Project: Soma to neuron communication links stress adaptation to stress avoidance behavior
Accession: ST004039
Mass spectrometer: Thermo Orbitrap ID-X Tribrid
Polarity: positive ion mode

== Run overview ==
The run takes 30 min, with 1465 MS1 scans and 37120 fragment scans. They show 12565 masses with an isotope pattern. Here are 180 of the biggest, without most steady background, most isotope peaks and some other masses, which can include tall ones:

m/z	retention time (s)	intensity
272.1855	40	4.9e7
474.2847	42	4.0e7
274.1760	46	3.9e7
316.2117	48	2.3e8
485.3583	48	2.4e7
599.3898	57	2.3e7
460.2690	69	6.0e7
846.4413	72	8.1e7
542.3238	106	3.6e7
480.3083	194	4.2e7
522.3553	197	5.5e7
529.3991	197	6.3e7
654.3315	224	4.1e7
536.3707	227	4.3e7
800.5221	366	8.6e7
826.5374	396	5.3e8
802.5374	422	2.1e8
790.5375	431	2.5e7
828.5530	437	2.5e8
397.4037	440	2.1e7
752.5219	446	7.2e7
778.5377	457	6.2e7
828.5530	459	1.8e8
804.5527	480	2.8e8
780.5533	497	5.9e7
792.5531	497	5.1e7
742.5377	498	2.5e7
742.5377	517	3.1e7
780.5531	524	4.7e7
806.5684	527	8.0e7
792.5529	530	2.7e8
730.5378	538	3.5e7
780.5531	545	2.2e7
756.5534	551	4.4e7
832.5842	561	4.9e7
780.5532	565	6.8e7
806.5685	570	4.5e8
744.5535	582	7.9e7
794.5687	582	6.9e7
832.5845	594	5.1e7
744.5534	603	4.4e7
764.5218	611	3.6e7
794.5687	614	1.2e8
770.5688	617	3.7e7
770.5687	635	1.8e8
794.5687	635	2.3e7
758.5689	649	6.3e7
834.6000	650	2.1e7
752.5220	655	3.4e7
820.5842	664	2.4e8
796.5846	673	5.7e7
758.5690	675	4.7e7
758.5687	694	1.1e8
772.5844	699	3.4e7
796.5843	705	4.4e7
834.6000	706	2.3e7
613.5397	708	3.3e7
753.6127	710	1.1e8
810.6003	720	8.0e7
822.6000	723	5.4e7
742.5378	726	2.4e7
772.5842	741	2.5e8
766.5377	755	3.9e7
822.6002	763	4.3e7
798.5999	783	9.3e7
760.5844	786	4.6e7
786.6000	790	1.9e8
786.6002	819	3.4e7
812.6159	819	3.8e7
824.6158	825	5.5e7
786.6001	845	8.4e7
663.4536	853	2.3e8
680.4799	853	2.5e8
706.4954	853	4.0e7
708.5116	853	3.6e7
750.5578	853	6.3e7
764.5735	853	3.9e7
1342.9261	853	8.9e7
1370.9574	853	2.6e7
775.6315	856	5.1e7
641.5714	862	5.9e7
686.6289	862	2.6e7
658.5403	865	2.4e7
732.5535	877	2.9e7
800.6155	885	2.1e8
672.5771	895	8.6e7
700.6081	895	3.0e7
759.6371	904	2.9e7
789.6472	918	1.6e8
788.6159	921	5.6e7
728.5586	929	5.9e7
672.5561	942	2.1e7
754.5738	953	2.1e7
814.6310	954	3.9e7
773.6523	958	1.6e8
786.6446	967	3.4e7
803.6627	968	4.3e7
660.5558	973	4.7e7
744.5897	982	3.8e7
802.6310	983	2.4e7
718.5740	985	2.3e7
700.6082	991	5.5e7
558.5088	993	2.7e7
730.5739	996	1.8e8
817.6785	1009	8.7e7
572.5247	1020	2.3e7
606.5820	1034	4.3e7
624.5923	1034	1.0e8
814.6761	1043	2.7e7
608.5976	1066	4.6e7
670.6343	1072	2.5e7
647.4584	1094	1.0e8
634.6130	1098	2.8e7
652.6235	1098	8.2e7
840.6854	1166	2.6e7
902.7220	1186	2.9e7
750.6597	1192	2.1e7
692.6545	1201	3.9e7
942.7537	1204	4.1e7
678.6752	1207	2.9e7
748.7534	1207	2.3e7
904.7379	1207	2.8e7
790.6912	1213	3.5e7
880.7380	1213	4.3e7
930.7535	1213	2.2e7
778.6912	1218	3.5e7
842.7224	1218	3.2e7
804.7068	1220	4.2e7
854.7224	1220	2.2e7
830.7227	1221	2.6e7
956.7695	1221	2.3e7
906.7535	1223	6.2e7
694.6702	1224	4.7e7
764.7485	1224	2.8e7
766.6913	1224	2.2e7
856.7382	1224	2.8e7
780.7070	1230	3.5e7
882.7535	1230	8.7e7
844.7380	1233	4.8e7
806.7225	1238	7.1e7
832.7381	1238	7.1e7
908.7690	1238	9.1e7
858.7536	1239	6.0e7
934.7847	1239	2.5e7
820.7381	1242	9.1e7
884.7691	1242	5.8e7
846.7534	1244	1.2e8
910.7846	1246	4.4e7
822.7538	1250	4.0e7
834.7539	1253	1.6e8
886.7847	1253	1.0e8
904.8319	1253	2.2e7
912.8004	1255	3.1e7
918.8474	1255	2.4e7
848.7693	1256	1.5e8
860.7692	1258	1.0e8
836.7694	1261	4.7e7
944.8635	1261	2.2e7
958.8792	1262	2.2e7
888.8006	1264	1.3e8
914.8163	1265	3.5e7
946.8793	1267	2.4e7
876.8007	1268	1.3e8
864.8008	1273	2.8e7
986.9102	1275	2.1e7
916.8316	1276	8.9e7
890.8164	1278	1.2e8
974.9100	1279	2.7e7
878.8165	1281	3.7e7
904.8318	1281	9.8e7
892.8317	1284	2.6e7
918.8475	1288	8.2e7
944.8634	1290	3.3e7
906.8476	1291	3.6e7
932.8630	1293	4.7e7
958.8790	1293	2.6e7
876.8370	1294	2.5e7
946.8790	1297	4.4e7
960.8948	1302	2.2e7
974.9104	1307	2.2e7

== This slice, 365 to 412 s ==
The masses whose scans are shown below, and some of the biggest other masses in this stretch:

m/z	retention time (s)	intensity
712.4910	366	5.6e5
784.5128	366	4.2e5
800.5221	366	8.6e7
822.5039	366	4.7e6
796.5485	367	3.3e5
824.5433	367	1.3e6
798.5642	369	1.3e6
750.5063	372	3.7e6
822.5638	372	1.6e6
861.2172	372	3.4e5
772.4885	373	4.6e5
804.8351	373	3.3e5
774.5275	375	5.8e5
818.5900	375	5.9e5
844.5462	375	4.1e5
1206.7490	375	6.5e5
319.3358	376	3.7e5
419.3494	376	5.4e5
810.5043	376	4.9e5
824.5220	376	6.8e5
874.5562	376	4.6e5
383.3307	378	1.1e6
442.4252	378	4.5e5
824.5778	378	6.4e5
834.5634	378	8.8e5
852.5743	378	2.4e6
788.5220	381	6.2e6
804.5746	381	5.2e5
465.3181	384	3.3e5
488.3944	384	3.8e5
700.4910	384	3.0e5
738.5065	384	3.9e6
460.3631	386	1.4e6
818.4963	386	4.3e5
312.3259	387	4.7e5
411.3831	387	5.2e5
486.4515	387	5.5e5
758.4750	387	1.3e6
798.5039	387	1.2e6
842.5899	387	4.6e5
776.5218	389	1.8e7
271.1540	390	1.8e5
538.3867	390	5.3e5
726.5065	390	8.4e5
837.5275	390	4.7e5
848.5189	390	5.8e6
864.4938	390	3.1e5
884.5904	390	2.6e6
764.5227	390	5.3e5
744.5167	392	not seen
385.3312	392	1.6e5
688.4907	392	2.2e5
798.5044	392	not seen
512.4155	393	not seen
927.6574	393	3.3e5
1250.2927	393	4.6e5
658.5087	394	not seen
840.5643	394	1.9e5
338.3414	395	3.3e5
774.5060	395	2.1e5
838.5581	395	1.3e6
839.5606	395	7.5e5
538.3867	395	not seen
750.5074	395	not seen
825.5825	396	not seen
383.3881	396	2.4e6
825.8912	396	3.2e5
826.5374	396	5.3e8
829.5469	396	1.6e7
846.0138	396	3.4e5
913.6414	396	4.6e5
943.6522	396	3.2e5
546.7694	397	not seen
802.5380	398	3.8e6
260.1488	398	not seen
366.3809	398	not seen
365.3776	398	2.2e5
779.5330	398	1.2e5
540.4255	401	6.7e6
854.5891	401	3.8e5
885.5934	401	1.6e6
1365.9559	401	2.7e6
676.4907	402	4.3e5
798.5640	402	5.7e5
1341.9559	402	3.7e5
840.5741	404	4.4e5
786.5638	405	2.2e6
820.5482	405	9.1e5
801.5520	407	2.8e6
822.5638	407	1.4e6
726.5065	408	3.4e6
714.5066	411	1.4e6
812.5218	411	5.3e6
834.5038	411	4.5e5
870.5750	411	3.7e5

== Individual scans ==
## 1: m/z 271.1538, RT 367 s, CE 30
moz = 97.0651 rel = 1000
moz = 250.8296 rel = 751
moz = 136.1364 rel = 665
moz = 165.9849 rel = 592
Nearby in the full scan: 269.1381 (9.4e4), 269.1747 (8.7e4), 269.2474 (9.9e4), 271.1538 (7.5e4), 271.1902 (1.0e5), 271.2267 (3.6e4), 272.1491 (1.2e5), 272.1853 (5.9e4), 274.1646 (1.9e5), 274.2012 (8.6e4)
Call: Ion formula probably C14H23O5+. This ion alone may not settle the call. Some main peaks are unassigned, so the spectrum may be mixed. The spectrum may be mixed.

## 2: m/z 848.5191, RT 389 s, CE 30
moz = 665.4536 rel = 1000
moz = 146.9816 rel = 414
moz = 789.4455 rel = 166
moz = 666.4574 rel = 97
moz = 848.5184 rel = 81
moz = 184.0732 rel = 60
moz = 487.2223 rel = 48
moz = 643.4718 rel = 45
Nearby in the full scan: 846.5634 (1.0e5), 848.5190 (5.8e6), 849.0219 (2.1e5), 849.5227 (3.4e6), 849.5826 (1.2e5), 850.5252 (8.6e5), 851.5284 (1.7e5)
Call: Probably PC 40:10, C48H76NO8P, as [M+Na]+. Confidence 0.75.
Peak assignments:
848.5184 C48H76NNaO8P+ precursor
789.4455 C45H67NaO8P+ loss of C3H9N
643.4718 C43H63O4+
146.9816 C2H5NaO4P+

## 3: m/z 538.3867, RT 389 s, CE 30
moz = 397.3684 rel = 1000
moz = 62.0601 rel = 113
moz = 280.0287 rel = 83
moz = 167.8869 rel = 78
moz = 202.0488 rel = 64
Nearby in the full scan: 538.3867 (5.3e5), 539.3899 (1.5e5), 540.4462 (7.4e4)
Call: lysophosphatidylethanolamine; LPE 22:0; C27H56NO7P; [M+H]+. Branching and the place of the chain on the backbone are not determined.
Peak assignments:
62.0601 C2H8NO+

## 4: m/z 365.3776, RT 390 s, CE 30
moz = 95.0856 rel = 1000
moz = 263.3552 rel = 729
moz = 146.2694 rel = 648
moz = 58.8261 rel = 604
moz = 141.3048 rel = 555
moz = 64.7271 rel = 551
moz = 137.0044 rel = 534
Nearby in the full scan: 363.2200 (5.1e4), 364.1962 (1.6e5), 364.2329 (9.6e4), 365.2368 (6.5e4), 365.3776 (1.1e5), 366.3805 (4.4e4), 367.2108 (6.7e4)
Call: Composition C25H49O+; not identified further. This ion alone may not settle the call. Some main peaks are unassigned, so the spectrum may be mixed.

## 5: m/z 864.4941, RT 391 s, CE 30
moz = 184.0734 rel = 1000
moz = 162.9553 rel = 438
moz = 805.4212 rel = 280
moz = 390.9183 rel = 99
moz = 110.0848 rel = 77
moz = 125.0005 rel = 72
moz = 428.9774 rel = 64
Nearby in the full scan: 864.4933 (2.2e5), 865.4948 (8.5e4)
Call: Appears at about the same time as scan 2, and together they fit one molecule, C48H76NO8P, as [M+Na]+ there and [M+K]+ here. Probably PC 40:10, C48H76NO8P, as [M+K]+. This ion alone may not settle the call. Confidence 0.87.
Peak assignments:
162.9553 C2H5KO4P+

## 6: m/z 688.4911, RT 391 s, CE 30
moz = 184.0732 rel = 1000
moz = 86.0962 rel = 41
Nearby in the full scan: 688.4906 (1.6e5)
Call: Composition C37H71NO8P+; not identified further. Confidence 0.97.
Peak assignments:
184.0732 C5H15NO4P+
86.0962 C5H12N+

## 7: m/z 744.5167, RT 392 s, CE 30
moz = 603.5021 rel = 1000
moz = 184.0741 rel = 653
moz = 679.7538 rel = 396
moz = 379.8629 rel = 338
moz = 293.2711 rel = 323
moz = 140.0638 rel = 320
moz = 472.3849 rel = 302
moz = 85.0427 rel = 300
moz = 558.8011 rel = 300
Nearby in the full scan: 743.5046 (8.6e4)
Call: Ion formula probably C40H75NO9P+. This ion alone may not settle the call.

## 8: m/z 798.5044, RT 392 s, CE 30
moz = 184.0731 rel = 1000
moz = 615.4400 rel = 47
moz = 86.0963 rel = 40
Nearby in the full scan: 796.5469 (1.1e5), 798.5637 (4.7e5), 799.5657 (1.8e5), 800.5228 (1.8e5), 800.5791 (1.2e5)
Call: Composition C44H74NNaO8P+; not identified further. Confidence 0.97.
Peak assignments:
615.4400 C41H59O4+
86.0963 C5H12N+

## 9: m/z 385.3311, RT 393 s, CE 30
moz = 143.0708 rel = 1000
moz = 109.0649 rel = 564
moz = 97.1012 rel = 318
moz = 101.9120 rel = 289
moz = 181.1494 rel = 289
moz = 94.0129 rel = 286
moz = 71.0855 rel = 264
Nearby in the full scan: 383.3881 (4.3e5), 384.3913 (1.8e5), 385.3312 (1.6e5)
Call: Ion formula probably C23H45O4+. This scan alone may not settle the call. Confidence 0.88.
Peak assignments:
143.0708 C7H11O3+
109.0649 C7H9O+
97.1012 C7H13+
71.0855 C5H11+
Chance of each structure for C23H44O4 [M+H]+:
diethyl 2-hexadecylpropanedioate, CCCCCCCCCCCCCCCCC(C(=O)OCC)C(=O)OCC 0.07
dioctyl 3-ethylpentanedioate, CCCCCCCCOC(=O)CC(CC)CC(=O)OCCCCCCCC 0.04
3-heptadecanoyloxyhexanoic acid, CCCCCCCCCCCCCCCCC(=O)OC(CCC)CC(=O)O 0.03
not listed 0.86

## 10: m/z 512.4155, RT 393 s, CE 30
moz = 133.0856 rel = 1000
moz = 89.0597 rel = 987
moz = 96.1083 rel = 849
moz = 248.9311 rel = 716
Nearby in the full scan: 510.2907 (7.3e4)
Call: [M+NH4]+ of C26H54O8; a weak lead is Dodecylheptaglycol, CCCCCCCCCCCCOCCOCCOCCOCCOCCOCCOCCO or something close to it. Confidence 0.51.
Peak assignments:
133.0856 C6H13O3+
89.0597 C4H9O2+
Chance of each structure for C26H54O8 [M+NH4]+:
Dodecylheptaglycol, CCCCCCCCCCCCOCCOCCOCCOCCOCCOCCOCCO 0.37
CCCCCCOCCOCCOCCOCCOCCOCCOCCOCCCCCC 0.08
CCCCCCCOCCOCCOCCOCCOCCOCCOCCOCCCCC 0.06
not listed 0.49

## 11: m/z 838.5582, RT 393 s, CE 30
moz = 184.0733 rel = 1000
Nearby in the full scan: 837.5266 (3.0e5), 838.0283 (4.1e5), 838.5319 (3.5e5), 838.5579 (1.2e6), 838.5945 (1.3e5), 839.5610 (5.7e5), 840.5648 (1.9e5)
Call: Composition C46H81NO10P+; not identified further. Confidence 0.97. Likely class: Glycerophospholipids.
Peak assignments:
184.0733 C5H15NO4P+

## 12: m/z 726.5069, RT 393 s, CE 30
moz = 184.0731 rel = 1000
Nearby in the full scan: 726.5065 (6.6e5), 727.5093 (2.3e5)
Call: Likely formula C40H72NO8P ([M+H]+, ion C40H73NO8P+). Confidence 0.95.
Peak assignments:
184.0731 C5H15NO4P+

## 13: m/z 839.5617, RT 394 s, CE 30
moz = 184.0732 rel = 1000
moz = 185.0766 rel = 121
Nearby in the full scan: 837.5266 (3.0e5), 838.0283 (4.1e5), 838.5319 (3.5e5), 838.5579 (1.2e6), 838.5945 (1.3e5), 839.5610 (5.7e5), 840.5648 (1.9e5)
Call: Composition C46H81NO10P+; not identified further. What was isolated is the M+1 isotope of that ion. Confidence 0.96.

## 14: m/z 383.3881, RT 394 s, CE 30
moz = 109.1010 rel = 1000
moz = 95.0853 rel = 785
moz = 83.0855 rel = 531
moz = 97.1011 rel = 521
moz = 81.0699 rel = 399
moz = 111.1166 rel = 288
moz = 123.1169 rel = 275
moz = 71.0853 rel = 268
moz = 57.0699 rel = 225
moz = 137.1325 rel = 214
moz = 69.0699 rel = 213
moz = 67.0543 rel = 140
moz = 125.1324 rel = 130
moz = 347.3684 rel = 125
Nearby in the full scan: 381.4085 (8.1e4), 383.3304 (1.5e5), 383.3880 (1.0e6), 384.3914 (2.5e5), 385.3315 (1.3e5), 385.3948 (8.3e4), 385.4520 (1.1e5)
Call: Likely formula C25H50O2 ([M+H]+, ion C25H51O2+). Confidence 0.95.
Peak assignments:
137.1325 C10H17+
125.1324 C9H17+
123.1169 C9H15+
111.1166 C8H15+
109.1010 C8H13+
97.1011 C7H13+
95.0853 C7H11+
83.0855 C6H11+
81.0699 C6H9+
71.0853 C5H11+
69.0699 C5H9+
67.0543 C5H7+
57.0699 C4H9+

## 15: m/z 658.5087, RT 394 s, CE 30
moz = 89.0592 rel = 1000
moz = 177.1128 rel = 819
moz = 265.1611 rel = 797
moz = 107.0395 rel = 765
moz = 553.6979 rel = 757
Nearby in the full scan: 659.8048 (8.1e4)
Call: Ion formula probably C33H72NO11+. This scan alone may not settle the call.

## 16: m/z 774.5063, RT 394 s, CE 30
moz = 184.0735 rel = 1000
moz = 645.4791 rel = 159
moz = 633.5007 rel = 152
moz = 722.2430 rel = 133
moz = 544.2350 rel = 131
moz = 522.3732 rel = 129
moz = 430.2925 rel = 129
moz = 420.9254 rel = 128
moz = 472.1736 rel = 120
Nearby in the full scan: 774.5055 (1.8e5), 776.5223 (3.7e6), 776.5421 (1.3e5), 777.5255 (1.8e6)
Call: Fragments are those of a phosphatidylcholine. Mass fits PC 36:8, C44H72NO8P, as [M+H]+. Sum composition; the individual chains are not resolved.
Peak assignments:
633.5007 C39H70O4P+ loss of C5H3NO4
430.2925 C19H45NO7P+
184.0735 C5H15NO4P+

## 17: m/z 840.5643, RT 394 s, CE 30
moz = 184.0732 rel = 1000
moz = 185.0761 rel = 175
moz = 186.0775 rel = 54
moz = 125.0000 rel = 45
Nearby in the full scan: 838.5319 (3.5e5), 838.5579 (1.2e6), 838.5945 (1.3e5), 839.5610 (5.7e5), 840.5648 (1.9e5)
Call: Composition C46H81NO10P+; not identified further. What was isolated is the M+2 isotope of that ion. Confidence 0.92.

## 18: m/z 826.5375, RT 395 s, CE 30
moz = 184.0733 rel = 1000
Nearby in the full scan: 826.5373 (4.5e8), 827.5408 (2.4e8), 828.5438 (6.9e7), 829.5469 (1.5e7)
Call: Lipid PC 40:10 (C48H76NO8P, [M+H]+); chains and positions are not fixed. Confidence 0.99.
Peak assignments:
184.0733 C5H15NO4P+

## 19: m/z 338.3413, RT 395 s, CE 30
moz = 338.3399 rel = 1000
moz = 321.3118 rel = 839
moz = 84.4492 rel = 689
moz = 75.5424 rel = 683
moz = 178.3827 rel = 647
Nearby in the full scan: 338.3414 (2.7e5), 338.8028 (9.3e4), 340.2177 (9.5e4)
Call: Composition C22H44NO+; not identified further. This scan alone may not settle the call. Some main peaks are unassigned, so the spectrum may be mixed.

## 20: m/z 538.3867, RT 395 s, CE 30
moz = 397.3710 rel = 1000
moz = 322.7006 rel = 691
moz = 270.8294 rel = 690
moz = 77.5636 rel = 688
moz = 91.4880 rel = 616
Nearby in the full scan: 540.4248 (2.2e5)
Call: Ion formula probably C27H57NO7P+. Some main peaks are unassigned, so the spectrum may be mixed.

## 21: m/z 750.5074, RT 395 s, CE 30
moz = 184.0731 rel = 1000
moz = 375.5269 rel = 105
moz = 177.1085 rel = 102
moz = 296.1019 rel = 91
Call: Ion formula probably C42H73NO8P+. Confidence 0.82.
Peak assignments:
184.0731 C5H15NO4P+

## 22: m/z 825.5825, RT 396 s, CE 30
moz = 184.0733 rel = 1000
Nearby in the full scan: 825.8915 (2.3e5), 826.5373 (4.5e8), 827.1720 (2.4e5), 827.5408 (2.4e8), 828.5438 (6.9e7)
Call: Probably PC 38:5;O, C46H82NO9P, as [M+H]+. What was isolated is the M+1 isotope of that ion. Confidence 0.77.

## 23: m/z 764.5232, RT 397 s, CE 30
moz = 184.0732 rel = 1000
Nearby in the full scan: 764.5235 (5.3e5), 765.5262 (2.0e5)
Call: Composition C43H75NO8P+; not identified further. Confidence 0.99.
Peak assignments:
184.0732 C5H15NO4P+

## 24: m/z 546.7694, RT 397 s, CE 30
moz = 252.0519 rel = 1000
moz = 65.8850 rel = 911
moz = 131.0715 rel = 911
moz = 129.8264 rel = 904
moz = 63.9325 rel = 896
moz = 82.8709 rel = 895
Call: Likely inorganic or metal-containing ion. Confidence 0.65.

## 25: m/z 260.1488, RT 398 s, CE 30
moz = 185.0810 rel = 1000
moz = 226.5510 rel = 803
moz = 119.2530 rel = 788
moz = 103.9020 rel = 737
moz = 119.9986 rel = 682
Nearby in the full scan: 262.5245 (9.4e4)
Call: Ion formula probably C12H22NO5+. Some main peaks are unassigned, so the spectrum may be mixed.

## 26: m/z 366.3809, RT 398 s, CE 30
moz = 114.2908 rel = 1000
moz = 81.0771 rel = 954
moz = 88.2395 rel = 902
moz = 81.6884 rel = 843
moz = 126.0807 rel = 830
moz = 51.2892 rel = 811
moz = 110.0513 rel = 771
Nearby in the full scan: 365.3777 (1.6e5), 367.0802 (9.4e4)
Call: Ion formula probably C25H49O+. What was isolated is the M+1 isotope of that ion.

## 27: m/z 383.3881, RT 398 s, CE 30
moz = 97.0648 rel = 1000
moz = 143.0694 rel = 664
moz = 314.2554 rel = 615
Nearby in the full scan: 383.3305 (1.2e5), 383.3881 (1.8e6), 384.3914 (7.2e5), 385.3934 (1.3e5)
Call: Ion formula probably C25H51O2+. Some main peaks are unassigned, so the spectrum may be mixed.

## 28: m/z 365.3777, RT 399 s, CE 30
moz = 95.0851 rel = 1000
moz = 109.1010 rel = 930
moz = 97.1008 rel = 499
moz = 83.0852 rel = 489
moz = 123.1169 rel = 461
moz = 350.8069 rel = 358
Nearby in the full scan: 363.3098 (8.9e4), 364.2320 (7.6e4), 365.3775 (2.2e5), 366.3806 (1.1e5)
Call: Elutes with scan 14, and the two masses fit one molecule, C25H50O2, as [M+H]+ there and [M+H-H2O]+ here. The ion is then C25H49O+.
Peak assignments:
123.1169 C9H15+
109.1010 C8H13+
97.1008 C7H13+
95.0851 C7H11+
83.0852 C6H11+

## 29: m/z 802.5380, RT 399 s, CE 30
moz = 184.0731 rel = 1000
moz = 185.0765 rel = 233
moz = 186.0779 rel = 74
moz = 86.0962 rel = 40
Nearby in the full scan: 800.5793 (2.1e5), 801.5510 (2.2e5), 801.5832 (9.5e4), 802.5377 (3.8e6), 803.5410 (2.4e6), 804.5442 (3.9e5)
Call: phosphatidylcholine; PC 38:8; C46H76NO8P; [M+H]+. Sum composition; the individual chains are not resolved.
Peak assignments:
184.0731 C5H15NO4P+
86.0962 C5H12N+

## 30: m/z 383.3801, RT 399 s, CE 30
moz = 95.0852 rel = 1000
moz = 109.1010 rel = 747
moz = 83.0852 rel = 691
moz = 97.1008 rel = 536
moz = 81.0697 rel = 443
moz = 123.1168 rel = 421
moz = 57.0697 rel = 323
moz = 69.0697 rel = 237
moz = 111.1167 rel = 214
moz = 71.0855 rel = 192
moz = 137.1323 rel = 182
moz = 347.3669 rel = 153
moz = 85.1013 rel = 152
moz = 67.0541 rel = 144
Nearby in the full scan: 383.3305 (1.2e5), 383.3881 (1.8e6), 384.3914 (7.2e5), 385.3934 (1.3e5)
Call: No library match. No formula scored well. Low-mass fragments fit 137.1323 C10H17+, 123.1168 C9H15+, 111.1167 C8H15+, 109.1010 C8H13+, 97.1008 C7H13+, 95.0852 C7H11+, 85.1013 C6H13+, 83.0852 C6H11+, 81.0697 C6H9+, 71.0855 C5H11+, 69.0697 C5H9+, 67.0541 C5H7+, 57.0697 C4H9+.

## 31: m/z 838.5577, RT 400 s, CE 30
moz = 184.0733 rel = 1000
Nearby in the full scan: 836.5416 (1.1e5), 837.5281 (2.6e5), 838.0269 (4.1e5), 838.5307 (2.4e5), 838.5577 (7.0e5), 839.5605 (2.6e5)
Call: Composition C46H81NO10P+; not identified further. Confidence 0.97.
Peak assignments:
184.0733 C5H15NO4P+

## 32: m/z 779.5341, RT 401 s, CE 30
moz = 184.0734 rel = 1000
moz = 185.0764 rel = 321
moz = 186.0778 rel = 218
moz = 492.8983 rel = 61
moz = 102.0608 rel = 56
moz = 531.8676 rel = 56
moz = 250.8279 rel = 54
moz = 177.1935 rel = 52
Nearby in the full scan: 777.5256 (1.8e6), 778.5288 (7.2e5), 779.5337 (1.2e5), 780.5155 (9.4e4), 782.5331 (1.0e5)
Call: Ion formula probably C43H76N2O8P+. This ion alone may not settle the call. Confidence 0.55.
Peak assignments:
184.0734 C5H15NO4P+

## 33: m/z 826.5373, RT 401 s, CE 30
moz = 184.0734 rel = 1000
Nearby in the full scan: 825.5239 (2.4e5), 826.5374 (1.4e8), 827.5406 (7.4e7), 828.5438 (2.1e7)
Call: Lipid PC 40:10 (C48H76NO8P, [M+H]+); chains and positions are not fixed. Confidence 0.99.
Peak assignments:
184.0734 C5H15NO4P+

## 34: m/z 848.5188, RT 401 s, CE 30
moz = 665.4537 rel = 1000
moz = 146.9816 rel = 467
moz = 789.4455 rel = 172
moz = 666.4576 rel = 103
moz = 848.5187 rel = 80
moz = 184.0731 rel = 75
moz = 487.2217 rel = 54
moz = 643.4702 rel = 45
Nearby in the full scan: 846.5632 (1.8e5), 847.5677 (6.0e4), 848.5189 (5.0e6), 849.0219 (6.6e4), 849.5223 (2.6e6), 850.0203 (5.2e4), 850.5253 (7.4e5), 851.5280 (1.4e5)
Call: Probably PC 40:10, C48H76NO8P, as [M+Na]+. Confidence 0.75.
Peak assignments:
848.5187 C48H76NNaO8P+ precursor
789.4455 C45H67NaO8P+ loss of C3H9N
487.2217 C25H37NaO6P+
146.9816 C2H5NaO4P+

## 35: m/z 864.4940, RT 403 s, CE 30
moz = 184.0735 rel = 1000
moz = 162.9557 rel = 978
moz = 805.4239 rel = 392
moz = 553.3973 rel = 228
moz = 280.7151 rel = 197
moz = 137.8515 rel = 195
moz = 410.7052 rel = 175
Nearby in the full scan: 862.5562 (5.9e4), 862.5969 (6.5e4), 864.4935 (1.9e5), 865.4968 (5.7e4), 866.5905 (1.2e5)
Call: This mass peaks at the same time as that of scan 2, and the two masses fit one molecule, C48H76NO8P, as [M+Na]+ there and [M+K]+ here. Probably PC 40:10, C48H76NO8P, as [M+K]+. This ion alone may not settle the call. Confidence 0.85.
Peak assignments:
162.9557 C2H5KO4P+

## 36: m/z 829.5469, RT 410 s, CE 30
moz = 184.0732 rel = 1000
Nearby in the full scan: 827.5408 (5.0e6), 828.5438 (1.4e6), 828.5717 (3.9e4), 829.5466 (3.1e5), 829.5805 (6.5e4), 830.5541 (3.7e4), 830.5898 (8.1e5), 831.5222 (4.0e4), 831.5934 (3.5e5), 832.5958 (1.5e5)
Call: Ion formula probably C47H78N2O8P+. This ion alone may not settle the call. Confidence 0.86.
Peak assignments:
184.0732 C5H15NO4P+

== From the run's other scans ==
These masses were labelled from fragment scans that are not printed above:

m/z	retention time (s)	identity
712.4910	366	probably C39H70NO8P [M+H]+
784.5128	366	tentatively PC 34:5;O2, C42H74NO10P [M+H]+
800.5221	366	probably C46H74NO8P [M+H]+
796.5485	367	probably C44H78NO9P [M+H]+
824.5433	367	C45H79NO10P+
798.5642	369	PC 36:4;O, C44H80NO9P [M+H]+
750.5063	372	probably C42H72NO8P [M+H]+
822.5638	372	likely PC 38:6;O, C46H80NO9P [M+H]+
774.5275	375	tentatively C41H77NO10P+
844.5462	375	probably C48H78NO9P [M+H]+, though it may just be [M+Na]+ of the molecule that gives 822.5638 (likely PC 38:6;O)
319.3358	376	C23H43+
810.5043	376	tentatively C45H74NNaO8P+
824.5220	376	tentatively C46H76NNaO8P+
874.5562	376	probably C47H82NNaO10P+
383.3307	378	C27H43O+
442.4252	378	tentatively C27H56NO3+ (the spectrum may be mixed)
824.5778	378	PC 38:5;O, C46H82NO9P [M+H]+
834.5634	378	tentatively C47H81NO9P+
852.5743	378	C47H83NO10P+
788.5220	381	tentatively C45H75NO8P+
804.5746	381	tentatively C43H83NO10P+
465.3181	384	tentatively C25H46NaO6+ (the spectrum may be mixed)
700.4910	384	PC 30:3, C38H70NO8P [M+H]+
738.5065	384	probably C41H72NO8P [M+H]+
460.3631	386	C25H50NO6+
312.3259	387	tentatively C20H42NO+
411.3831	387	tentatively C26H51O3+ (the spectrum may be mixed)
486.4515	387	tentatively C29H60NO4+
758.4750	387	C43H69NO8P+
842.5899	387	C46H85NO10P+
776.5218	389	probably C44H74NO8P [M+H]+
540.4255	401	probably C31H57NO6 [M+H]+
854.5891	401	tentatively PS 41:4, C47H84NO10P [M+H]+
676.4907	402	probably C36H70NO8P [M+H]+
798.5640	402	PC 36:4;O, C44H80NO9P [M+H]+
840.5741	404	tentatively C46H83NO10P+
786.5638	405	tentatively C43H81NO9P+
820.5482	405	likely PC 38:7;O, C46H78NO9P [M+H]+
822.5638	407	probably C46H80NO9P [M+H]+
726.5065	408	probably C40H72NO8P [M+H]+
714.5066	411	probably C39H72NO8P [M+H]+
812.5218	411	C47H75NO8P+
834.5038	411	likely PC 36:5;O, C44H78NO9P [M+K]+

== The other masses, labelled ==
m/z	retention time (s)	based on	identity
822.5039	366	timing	probably [M+Na]+ of the molecule that gives 800.5221 (C46H74NO8P)
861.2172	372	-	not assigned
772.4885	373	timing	probably [M+Na]+ of the molecule that gives 750.5063 (C42H72NO8P)
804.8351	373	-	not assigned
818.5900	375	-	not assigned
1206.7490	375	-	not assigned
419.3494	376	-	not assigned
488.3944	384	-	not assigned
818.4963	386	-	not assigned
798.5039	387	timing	probably [M+Na]+ of the molecule that gives 776.5218 (C44H74NO8P)
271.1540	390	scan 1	tentatively C14H23O5+ (the spectrum may be mixed)
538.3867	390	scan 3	LPE 22:0, C27H56NO7P [M+H]+
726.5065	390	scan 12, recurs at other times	probably C40H72NO8P [M+H]+ (perhaps background, or a peak's tail)
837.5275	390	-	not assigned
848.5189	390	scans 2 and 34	likely PC 40:10, C48H76NO8P [M+Na]+
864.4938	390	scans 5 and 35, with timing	probably [M+K]+ of the molecule that gives 848.5189 (likely PC 40:10)
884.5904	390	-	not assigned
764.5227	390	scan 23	C43H75NO8P+
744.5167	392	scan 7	tentatively C40H75NO9P+ (not in the survey scan, so doubtful)
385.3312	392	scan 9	tentatively C23H45O4+
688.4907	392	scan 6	C37H71NO8P+
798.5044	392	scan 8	C44H74NNaO8P+ (not in the survey scan, so doubtful)
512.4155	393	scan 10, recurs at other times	tentatively Dodecylheptaglycol or an isomer, C26H54O8 [M+NH4]+, usually a lab contaminant (not in the survey scan, so doubtful) (perhaps background, or a peak's tail)
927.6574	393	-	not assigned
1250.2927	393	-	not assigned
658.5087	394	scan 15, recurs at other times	tentatively C33H72NO11+ (not in the survey scan, so doubtful) (perhaps background, or a peak's tail)
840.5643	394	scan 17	perhaps an isotope peak of C46H81NO10P+
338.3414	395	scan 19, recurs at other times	probably C22H44NO+ (the spectrum may be mixed) (perhaps background, or a peak's tail)
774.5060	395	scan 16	PC 36:8, C44H72NO8P [M+H]+
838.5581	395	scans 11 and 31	C46H81NO10P+
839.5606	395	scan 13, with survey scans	probably an isotope peak of 838.5581
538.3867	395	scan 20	tentatively C27H57NO7P+ (the spectrum may be mixed) (not in the survey scan, so doubtful)
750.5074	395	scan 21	tentatively C42H73NO8P+ (not in the survey scan, so doubtful)
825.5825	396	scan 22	perhaps an isotope peak of C46H83NO9P+ (not in the survey scan, so doubtful)
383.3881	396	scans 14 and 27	probably C25H50O2 [M+H]+
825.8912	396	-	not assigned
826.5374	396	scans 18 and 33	PC 40:10, C48H76NO8P [M+H]+
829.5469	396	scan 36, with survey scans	probably an isotope peak of 826.5374, and not the ion that its scan alone suggests
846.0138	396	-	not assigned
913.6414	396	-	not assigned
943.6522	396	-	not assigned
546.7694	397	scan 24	probably an inorganic or metal-containing ion (not in the survey scan, so doubtful)
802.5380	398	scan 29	PC 38:8, C46H76NO8P [M+H]+
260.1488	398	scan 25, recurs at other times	tentatively C12H22NO5+ (the spectrum may be mixed) (not in the survey scan, so doubtful) (perhaps background, or a peak's tail)
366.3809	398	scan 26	perhaps an isotope peak of C25H49O+ (not in the survey scan, so doubtful)
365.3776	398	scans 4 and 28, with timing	probably [M+H-H2O]+ of the molecule that gives 383.3881 (C25H50O2)
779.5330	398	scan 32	tentatively C43H76N2O8P+
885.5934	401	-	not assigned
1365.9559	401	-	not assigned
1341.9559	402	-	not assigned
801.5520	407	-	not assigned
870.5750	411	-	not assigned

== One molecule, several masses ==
- At 366 s, 2 masses probably come from one molecule, C46H74NO8P: 800.5221 [M+H]+ and 822.5039 [M+Na]+.
- At 372 s, 2 masses probably come from one molecule, C42H72NO8P: 750.5063 [M+H]+ and 772.4885 [M+Na]+.
- At 389 s, 2 masses probably come from one molecule, C44H74NO8P: 776.5218 [M+H]+ and 798.5039 [M+Na]+.
- At 390 s, 2 masses probably come from one molecule, likely PC 40:10 (C48H76NO8P): 848.5189 [M+Na]+ and 864.4938 [M+K]+.
- At 396 s, 2 masses probably come from one molecule, C25H50O2: 383.3881 [M+H]+ and 365.3776 [M+H-H2O]+.